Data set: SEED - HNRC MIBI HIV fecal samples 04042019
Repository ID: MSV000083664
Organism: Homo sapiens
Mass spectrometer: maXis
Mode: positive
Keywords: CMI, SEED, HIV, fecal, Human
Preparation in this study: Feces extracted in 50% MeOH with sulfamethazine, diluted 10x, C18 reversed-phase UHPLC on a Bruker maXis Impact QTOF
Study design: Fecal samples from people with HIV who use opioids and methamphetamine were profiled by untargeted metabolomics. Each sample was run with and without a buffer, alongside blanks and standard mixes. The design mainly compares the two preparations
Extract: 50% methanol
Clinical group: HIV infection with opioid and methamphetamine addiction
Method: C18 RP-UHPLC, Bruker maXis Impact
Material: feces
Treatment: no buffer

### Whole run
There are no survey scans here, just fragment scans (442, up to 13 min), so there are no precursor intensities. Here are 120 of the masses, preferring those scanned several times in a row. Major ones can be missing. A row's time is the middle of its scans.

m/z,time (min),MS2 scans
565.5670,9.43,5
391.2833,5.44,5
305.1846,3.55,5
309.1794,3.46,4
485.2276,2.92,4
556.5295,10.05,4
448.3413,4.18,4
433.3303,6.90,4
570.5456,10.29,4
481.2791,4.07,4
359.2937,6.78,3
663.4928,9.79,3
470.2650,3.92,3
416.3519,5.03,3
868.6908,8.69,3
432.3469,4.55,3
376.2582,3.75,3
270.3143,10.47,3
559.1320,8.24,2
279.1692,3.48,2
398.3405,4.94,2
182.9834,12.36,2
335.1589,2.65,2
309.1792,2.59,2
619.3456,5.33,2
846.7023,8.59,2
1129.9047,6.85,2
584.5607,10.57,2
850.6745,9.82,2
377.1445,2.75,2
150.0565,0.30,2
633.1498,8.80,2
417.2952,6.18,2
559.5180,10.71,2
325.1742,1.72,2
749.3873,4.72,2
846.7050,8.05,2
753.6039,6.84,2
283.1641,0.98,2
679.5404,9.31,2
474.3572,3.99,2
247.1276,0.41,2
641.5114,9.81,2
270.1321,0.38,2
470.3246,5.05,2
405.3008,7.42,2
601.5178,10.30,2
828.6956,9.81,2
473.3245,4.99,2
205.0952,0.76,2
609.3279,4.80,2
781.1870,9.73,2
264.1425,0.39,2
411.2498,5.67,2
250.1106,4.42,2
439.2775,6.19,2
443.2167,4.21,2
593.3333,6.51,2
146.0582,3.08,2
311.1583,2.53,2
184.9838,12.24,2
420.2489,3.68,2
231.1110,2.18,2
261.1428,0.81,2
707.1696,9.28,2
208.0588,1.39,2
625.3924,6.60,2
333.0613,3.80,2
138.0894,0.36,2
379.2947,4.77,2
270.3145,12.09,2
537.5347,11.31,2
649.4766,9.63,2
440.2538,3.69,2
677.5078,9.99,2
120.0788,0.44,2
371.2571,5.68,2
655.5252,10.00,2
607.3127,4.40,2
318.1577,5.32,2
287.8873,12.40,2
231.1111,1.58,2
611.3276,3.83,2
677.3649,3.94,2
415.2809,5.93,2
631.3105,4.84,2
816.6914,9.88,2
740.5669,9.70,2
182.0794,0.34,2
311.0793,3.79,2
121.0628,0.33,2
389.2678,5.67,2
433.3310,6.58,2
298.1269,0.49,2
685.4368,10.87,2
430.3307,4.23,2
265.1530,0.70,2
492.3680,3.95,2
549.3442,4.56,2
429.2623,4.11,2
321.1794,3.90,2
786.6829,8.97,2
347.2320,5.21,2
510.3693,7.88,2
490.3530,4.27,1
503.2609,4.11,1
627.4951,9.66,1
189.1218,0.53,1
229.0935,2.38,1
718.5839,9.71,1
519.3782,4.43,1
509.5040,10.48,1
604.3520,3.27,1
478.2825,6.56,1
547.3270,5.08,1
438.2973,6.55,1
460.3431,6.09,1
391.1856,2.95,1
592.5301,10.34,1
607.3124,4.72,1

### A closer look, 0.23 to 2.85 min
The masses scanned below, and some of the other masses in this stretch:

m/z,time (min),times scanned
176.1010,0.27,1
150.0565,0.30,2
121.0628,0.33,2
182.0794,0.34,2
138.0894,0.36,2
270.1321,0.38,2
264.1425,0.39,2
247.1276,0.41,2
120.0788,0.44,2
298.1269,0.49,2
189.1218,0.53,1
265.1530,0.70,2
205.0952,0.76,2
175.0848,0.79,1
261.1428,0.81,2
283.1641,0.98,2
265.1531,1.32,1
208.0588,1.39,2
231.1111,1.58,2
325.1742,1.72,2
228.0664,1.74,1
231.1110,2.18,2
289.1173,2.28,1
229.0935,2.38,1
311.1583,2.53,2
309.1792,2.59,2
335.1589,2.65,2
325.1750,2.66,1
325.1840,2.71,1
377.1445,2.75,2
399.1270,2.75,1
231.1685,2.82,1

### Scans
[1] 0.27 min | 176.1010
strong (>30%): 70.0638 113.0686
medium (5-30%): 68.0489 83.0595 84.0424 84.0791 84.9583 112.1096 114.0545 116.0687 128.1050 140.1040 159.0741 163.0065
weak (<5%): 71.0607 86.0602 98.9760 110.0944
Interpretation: [M+H]+ of C6H13N3O3, probably Citrulline, NC(=O)NCCCC(N)C(=O)O. Class: Carboxylic acids and derivatives. A better scan would help confirm this.
Structure candidates for C6H13N3O3 [M+H]+, most likely first:
Citrulline, NC(=O)NCCCC(N)C(=O)O, p=85%
not listed, p=15%

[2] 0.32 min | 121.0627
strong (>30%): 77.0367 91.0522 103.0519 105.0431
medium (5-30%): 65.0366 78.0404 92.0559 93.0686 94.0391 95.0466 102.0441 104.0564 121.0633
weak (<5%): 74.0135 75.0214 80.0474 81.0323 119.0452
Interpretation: Composition C8H9O+; not identified further.

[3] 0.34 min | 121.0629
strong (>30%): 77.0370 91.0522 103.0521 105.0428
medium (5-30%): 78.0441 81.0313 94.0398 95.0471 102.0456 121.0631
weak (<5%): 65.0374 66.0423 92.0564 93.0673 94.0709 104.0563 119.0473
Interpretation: Composition C8H9O+; not identified further.

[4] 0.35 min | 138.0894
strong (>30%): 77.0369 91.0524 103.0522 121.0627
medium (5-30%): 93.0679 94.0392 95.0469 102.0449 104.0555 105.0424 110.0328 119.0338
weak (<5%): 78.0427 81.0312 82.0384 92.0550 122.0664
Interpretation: Marker ions: 91.0524 benzyl/tropylium. Formula C8H11NO, ion [M+H]+. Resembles Tyramine (NCCc1ccc(O)cc1) but not peak for peak; possibly an isomer.

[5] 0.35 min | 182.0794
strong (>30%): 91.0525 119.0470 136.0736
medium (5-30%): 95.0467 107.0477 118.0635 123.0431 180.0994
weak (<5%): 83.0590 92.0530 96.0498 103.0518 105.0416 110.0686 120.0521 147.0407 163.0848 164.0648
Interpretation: Level 2: Tyrosine | C9H11NO3 | [M+H]+ | NC(Cc1ccc(O)cc1)C(=O)O Alternative with the same formula: 3-Hydroxyphenylalanine (NC(Cc1cccc(O)c1)C(=O)O).

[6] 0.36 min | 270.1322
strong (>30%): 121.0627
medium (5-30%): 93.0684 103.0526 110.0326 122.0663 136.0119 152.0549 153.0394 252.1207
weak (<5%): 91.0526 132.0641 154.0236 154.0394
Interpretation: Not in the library, but it fragments like 3-hydroxypentanoyl tyramine (CCC(O)CC(=O)NCCc1ccc(O)cc1) offset by +31.9898 = +O2. Formula C13H19NO5, [M+H]+. Treat the relationship as a lead only.

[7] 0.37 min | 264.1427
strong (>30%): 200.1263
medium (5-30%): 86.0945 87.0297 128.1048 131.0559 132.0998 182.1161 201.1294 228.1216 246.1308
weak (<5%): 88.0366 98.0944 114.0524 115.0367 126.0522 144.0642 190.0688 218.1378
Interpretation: Assigned ions: 246.1308 C11H20NO5+, 228.1216 C11H18NO4+, 200.1263 C10H18NO3+, 182.1161 C10H16NO2+, 132.0998 C6H14NO2+, 86.0945 C5H12N+. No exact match. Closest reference: a known compound, CC(C)(C)C(N)C(=O)OCC(=O)C(O)C(O)C(O)CO ([M+H]+ 294.1547), shifted by -30.0106 (-CH2O). So [M+H]+ of C11H21NO6. The formula is firmer than the structure.

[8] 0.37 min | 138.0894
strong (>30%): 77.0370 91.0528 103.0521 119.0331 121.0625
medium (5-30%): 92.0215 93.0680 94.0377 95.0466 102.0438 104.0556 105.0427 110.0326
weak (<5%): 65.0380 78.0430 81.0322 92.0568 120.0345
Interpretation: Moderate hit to Tyramine, NCCc1ccc(O)cc1; C8H11NO as [M+H]+. The formula is firmer than the structure. The spectrum does not separate it from m-Tyramine (NCCc1cccc(O)c1).

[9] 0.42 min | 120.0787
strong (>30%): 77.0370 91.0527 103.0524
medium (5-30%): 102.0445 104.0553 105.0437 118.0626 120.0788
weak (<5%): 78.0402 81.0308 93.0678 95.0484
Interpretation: Elutes with scan 4, and together they fit one molecule, C8H11NO, as [M+H]+ there and [M+H-H2O]+ here. So this ion is probably C8H10N+.

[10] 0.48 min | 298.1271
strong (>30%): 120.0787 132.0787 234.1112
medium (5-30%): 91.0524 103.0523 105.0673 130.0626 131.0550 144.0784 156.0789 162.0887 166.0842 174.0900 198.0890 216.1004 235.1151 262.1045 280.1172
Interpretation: Fragment formulas: 234.1112 C13H16NO3+, 132.0787 C9H10N+, 120.0787 C8H10N+. Ion C14H20NO6+, likely [M+H]+ of C14H19NO6; structure open.
Structure candidates for C14H19NO6 [M+H]+, most likely first:
O=C(O)C(Cc1ccccc1)NCC1(O)OCC(O)C1O, p=28%
O=CC(NC(Cc1ccccc1)C(=O)O)C(O)C(O)CO (in silico), p=5%
O=C(O)C(Cc1ccccc1)N=CC(O)C(O)C(O)CO (in silico), p=3%
not listed, p=64%

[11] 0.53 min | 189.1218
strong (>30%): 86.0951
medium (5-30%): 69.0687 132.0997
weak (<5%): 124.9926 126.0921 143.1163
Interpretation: Ion C8H17N2O3+, likely [M+H]+ of C8H16N2O3; structure open.
Structure candidates for C8H16N2O3 [M+H]+, most likely first:
Gly-Ile, CCC(C)C(NC(=O)CN)C(=O)O, p=15%
Gly-Leu, CC(C)CC(NC(=O)CN)C(=O)O, p=12%
not listed, p=73%

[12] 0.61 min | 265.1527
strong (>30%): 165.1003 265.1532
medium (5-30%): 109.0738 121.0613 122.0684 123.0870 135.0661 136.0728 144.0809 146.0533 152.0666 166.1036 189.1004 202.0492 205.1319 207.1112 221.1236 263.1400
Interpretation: Ion formula probably C14H21N2O3+. A better scan would help confirm this.
Structure candidates for C14H20N2O3 [M+H]+, most likely first:
2-(5-aminopentanoylamino)-3-phenylpropanoic acid, NCCCCC(=O)NC(Cc1ccccc1)C(=O)O, p=13%
2-(4-aminopentanoylamino)-3-phenylpropanoic acid, CC(N)CCC(=O)NC(Cc1ccccc1)C(=O)O, p=6%
not listed, p=81%

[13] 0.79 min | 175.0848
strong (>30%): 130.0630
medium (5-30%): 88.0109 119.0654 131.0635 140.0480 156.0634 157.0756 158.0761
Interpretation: Ion C10H11N2O+, likely [M+H]+ of C10H10N2O; structure open.
Structure candidates for C10H10N2O [M+H]+, most likely first:
2-amino-1-(1H-indol-3-yl)ethanone, NCC(=O)c1c[nH]c2ccccc12, p=17%
not listed, p=83%

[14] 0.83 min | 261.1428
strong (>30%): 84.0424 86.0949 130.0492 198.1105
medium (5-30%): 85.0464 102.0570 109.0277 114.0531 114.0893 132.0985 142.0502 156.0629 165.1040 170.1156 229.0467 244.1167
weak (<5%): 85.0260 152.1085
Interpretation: Formula C11H20N2O5, ion [M+H]+. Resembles gamma-Glutamylleucine (CC(C)CC(N=C(O)CCC(N)C(=O)O)C(=O)O) but not peak for peak; possibly an isomer.

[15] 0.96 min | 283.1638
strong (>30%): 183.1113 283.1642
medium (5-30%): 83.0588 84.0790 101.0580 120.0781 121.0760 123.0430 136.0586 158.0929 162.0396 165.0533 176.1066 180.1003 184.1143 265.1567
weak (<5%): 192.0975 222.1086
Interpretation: Tentative formulas, best first: C14H23N2O4+, score 0.85. Top candidate: [M+H]+ of C14H22N2O4. If C14H23N2O4+: assigned product ions: 183.1113 C9H15N2O2+, 165.0533 C9H9O3+, 136.0586 C4H10NO4+, 120.0781 C8H10N+, 101.0580 C5H9O2+, 83.0588 C4H7N2+.

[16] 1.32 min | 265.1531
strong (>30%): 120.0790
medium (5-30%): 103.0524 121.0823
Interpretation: Fragments: 120.0790 C8H10N+, 103.0524 C8H7+. Ion C14H21N2O3+, likely [M+H]+ of C14H20N2O3; structure open.
Structure candidates for C14H20N2O3 [M+H]+, most likely first:
Phenylalanylvaline, CC(C)C(NC(=O)C(N)Cc1ccccc1)C(=O)O, p=46%
CC(C)(C)OC(=O)NC(Cc1ccccc1)C(N)=O, p=6%
Phenamide, CC(C)(N)CC(=O)NC(Cc1ccccc1)C(=O)O, p=4%
not listed, p=44%

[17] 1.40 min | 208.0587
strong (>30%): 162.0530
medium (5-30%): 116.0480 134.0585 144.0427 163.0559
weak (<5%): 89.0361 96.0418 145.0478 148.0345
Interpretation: Ion C10H10NO4+, likely [M+H]+ of C10H9NO4; structure open.
Structure candidates for C10H9NO4 [M+H]+, most likely first:
2-(7-hydroxy-2-oxo-1,3-dihydroindol-3-yl)acetic acid, O=C(O)CC1C(=O)Nc2c(O)cccc21, p=14%
2-(6-hydroxy-2-oxo-1,3-dihydroindol-3-yl)acetic acid, O=C(O)CC1C(=O)Nc2cc(O)ccc21, p=5%
2-(5-hydroxy-2-oxo-1,3-dihydroindol-3-yl)acetic acid, O=C(O)CC1C(=O)Nc2ccc(O)cc21 (in silico), p=3%
not listed, p=78%

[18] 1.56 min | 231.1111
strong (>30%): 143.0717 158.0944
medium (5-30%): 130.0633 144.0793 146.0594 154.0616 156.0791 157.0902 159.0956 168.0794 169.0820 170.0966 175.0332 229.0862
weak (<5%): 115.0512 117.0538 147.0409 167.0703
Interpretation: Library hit: Tetrahydroharman-3-carboxylic acid; C13H14N2O2; [M+H]+; CC1NC(C(=O)O)Cc2c1[nH]c1ccccc21.

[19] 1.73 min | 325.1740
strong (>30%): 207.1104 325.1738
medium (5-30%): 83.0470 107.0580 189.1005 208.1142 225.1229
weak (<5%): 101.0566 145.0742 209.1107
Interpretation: Tentative formulas, best first: C16H25N2O5+, score 0.42.

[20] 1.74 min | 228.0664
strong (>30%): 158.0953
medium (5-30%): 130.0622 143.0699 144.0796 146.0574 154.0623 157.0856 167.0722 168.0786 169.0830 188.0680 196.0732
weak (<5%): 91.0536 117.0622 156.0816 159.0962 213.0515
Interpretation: No confident match or formula.

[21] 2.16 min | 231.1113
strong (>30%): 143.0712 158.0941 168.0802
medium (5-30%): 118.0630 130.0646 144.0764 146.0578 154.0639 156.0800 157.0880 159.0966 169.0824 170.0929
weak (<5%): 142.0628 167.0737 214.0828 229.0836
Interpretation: Assigned ions: 168.0802 C12H10N+, 158.0941 C11H12N+, 156.0800 C11H10N+, 154.0639 C11H8N+, 146.0578 C9H8NO+, 130.0646 C9H8N+. Tetrahydroharman-3-carboxylic acid, C13H14N2O2, [M+H]+, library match (level 2). SMILES CC1NC(C(=O)O)Cc2c1[nH]c1ccccc21

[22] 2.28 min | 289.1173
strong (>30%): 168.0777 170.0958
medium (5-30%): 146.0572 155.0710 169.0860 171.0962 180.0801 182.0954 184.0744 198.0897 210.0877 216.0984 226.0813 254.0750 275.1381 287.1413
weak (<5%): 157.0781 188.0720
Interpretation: Ion C15H17N2O4+, likely [M+H]+ of C15H16N2O4; structure open.
Structure candidates for C15H16N2O4 [M+H]+, most likely first:
O=C(O)CCC1NC(C(=O)O)Cc2c1[nH]c1ccccc21, p=49%
O=C(O)CCC1(C(=O)O)NCCc2c1[nH]c1ccccc21, p=9%
not listed, p=42%

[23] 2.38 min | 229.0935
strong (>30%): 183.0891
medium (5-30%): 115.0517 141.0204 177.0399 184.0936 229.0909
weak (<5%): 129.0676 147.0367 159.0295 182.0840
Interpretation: Tentatively CC1=NC(C(=O)O)Cc2c1[nH]c1ccccc21 (C13H12N2O2, [M+H]+).
Structure candidates for C13H12N2O2 [M+H]+, most likely first:
CC1=NC(C(=O)O)Cc2c1[nH]c1ccccc21, p=59%
not listed, p=41%

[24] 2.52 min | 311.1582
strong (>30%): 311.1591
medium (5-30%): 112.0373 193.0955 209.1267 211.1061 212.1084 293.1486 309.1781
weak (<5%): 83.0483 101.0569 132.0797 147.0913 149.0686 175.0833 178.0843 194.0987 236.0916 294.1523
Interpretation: Fragments: 211.1061 C10H15N2O3+, 193.0955 C10H13N2O2+. Ion formula probably C15H23N2O5+.

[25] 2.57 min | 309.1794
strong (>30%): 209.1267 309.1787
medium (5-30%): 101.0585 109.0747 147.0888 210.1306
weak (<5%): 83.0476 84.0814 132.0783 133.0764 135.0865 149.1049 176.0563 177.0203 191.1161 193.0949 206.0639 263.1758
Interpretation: Ion formula probably C16H25N2O4+.

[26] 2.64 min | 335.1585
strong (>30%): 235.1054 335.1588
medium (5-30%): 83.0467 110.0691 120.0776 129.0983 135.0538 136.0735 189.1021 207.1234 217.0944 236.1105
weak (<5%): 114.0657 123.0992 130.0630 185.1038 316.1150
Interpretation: Ion C17H23N2O5+, likely [M+H]+ of C17H22N2O5; structure open. A better scan would help confirm this.

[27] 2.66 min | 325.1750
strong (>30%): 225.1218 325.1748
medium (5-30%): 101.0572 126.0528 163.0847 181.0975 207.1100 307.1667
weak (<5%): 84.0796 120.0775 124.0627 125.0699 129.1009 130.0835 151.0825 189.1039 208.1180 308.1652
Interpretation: Ion formula probably C16H25N2O5+. A better scan would help confirm this.

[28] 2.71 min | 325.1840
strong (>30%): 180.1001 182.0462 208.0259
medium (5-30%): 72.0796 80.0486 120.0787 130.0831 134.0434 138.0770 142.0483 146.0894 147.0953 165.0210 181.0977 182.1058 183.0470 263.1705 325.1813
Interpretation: By mass alone: 146.0894 C5H12N3O2+, 72.0796 C4H10N+.

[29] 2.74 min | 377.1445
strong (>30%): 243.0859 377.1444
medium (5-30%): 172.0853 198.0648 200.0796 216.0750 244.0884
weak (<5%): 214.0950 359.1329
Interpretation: Fragments: 216.0750 C11H10N3O2+, 198.0648 C11H8N3O+, 172.0853 C10H10N3+. [M+H]+ of C17H20N4O6. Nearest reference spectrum Riboflavin, Cc1cc2nc3c(=O)[nH]c(=O)nc-3n(CC(O)C(O)C(O)CO)c2cc1C; the fit is partial, so an isomer is as likely.

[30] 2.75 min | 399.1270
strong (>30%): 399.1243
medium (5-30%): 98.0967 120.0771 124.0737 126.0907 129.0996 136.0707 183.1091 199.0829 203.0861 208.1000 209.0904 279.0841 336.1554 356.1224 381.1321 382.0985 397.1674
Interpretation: Elutes with scan 29, and the two masses fit one molecule, C17H20N4O6, as [M+H]+ there and [M+Na]+ here. Tentatively Riboflavin, Cc1cc2nc3c(=O)[nH]c(=O)nc-3n(CC(O)C(O)C(O)CO)c2cc1C (C17H20N4O6, [M+Na]+). A better scan would help confirm this.
Structure candidates for C17H20N4O6 [M+Na]+, most likely first:
Riboflavin, Cc1cc2nc3c(=O)[nH]c(=O)nc-3n(CC(O)C(O)C(O)CO)c2cc1C, p=56%
Cc1cc2nc(-c3nnco3)c(=O)n(CC(O)C(O)C(O)CO)c2cc1C, p=10%
Cc1cc(CC(O)C(O)C(O)CO)c2nc3[nH]c(=O)[nH]c(=O)c3nc2c1C, p=7%
Cc1cc2nc3c(=O)[nH]c(=O)[nH]c3nc2cc1CCC(O)C(O)C(O)CO, p=3%
not listed, p=24%

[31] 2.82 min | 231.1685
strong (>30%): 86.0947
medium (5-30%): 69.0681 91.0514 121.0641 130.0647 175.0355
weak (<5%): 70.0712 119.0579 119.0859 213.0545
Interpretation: Ion C11H23N2O3+, likely [M+H]+ of C11H22N2O3; structure open. Class: Carboxylic acids and derivatives. A better scan would help confirm this.

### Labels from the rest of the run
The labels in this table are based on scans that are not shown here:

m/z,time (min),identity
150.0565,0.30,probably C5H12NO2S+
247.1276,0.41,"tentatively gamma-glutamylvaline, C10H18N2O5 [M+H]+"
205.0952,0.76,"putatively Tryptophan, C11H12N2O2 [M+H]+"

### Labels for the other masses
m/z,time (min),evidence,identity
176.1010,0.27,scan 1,"likely Citrulline, C6H13N3O3 [M+H]+"
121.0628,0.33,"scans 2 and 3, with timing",probably [M+H-NH3]+ of the molecule that gives 138.0894 (tentatively Tyramine or an isomer)
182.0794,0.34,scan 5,"putatively Tyrosine or an isomer, C9H11NO3 [M+H]+"
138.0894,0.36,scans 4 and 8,"tentatively Tyramine or an isomer, C8H11NO [M+H]+"
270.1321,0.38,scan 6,probably C13H19NO5 [M+H]+
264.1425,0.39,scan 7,probably C11H21NO6 [M+H]+
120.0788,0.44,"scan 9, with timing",probably [M+H-H2O]+ of the molecule that gives 138.0894 (tentatively Tyramine or an isomer)
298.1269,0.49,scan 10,probably C14H19NO6 [M+H]+
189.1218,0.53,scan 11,probably C8H16N2O3 [M+H]+
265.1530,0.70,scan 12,tentatively C14H21N2O3+
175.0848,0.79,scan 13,probably C10H10N2O [M+H]+
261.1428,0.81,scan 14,"tentatively gamma-Glutamylleucine or an isomer, C11H20N2O5 [M+H]+"
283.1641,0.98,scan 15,not assigned
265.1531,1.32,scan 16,probably C14H20N2O3 [M+H]+
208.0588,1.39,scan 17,probably C10H9NO4 [M+H]+
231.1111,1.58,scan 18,"putatively Tetrahydroharman-3-carboxylic acid, C13H14N2O2 [M+H]+"
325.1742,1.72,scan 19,not assigned
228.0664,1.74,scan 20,not assigned
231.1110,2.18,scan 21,"putatively Tetrahydroharman-3-carboxylic acid, C13H14N2O2 [M+H]+"
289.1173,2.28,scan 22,probably C15H16N2O4 [M+H]+
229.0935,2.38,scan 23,"tentatively CC1=NC(C(=O)O)Cc2c1[nH]c1ccccc21, C13H12N2O2 [M+H]+"
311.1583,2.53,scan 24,tentatively C15H23N2O5+
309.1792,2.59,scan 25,tentatively C16H25N2O4+
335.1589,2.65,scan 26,probably C17H22N2O5 [M+H]+
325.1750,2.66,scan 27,tentatively C16H25N2O5+
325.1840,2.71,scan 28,not assigned
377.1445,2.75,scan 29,"tentatively Riboflavin or an isomer, C17H20N4O6 [M+H]+"
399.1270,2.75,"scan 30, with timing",probably [M+Na]+ of the molecule that gives 377.1445 (tentatively Riboflavin or an isomer)
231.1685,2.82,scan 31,probably C11H22N2O3 [M+H]+

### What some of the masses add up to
- At 0.36 min, 3 masses probably come from one molecule, tentatively Tyramine or an isomer (C8H11NO): 138.0894 [M+H]+, 120.0788 [M+H-H2O]+ and 121.0628 [M+H-NH3]+.
- At 2.75 min, 2 masses probably come from one molecule, tentatively Riboflavin or an isomer (C17H20N4O6): 377.1445 [M+H]+ and 399.1270 [M+Na]+.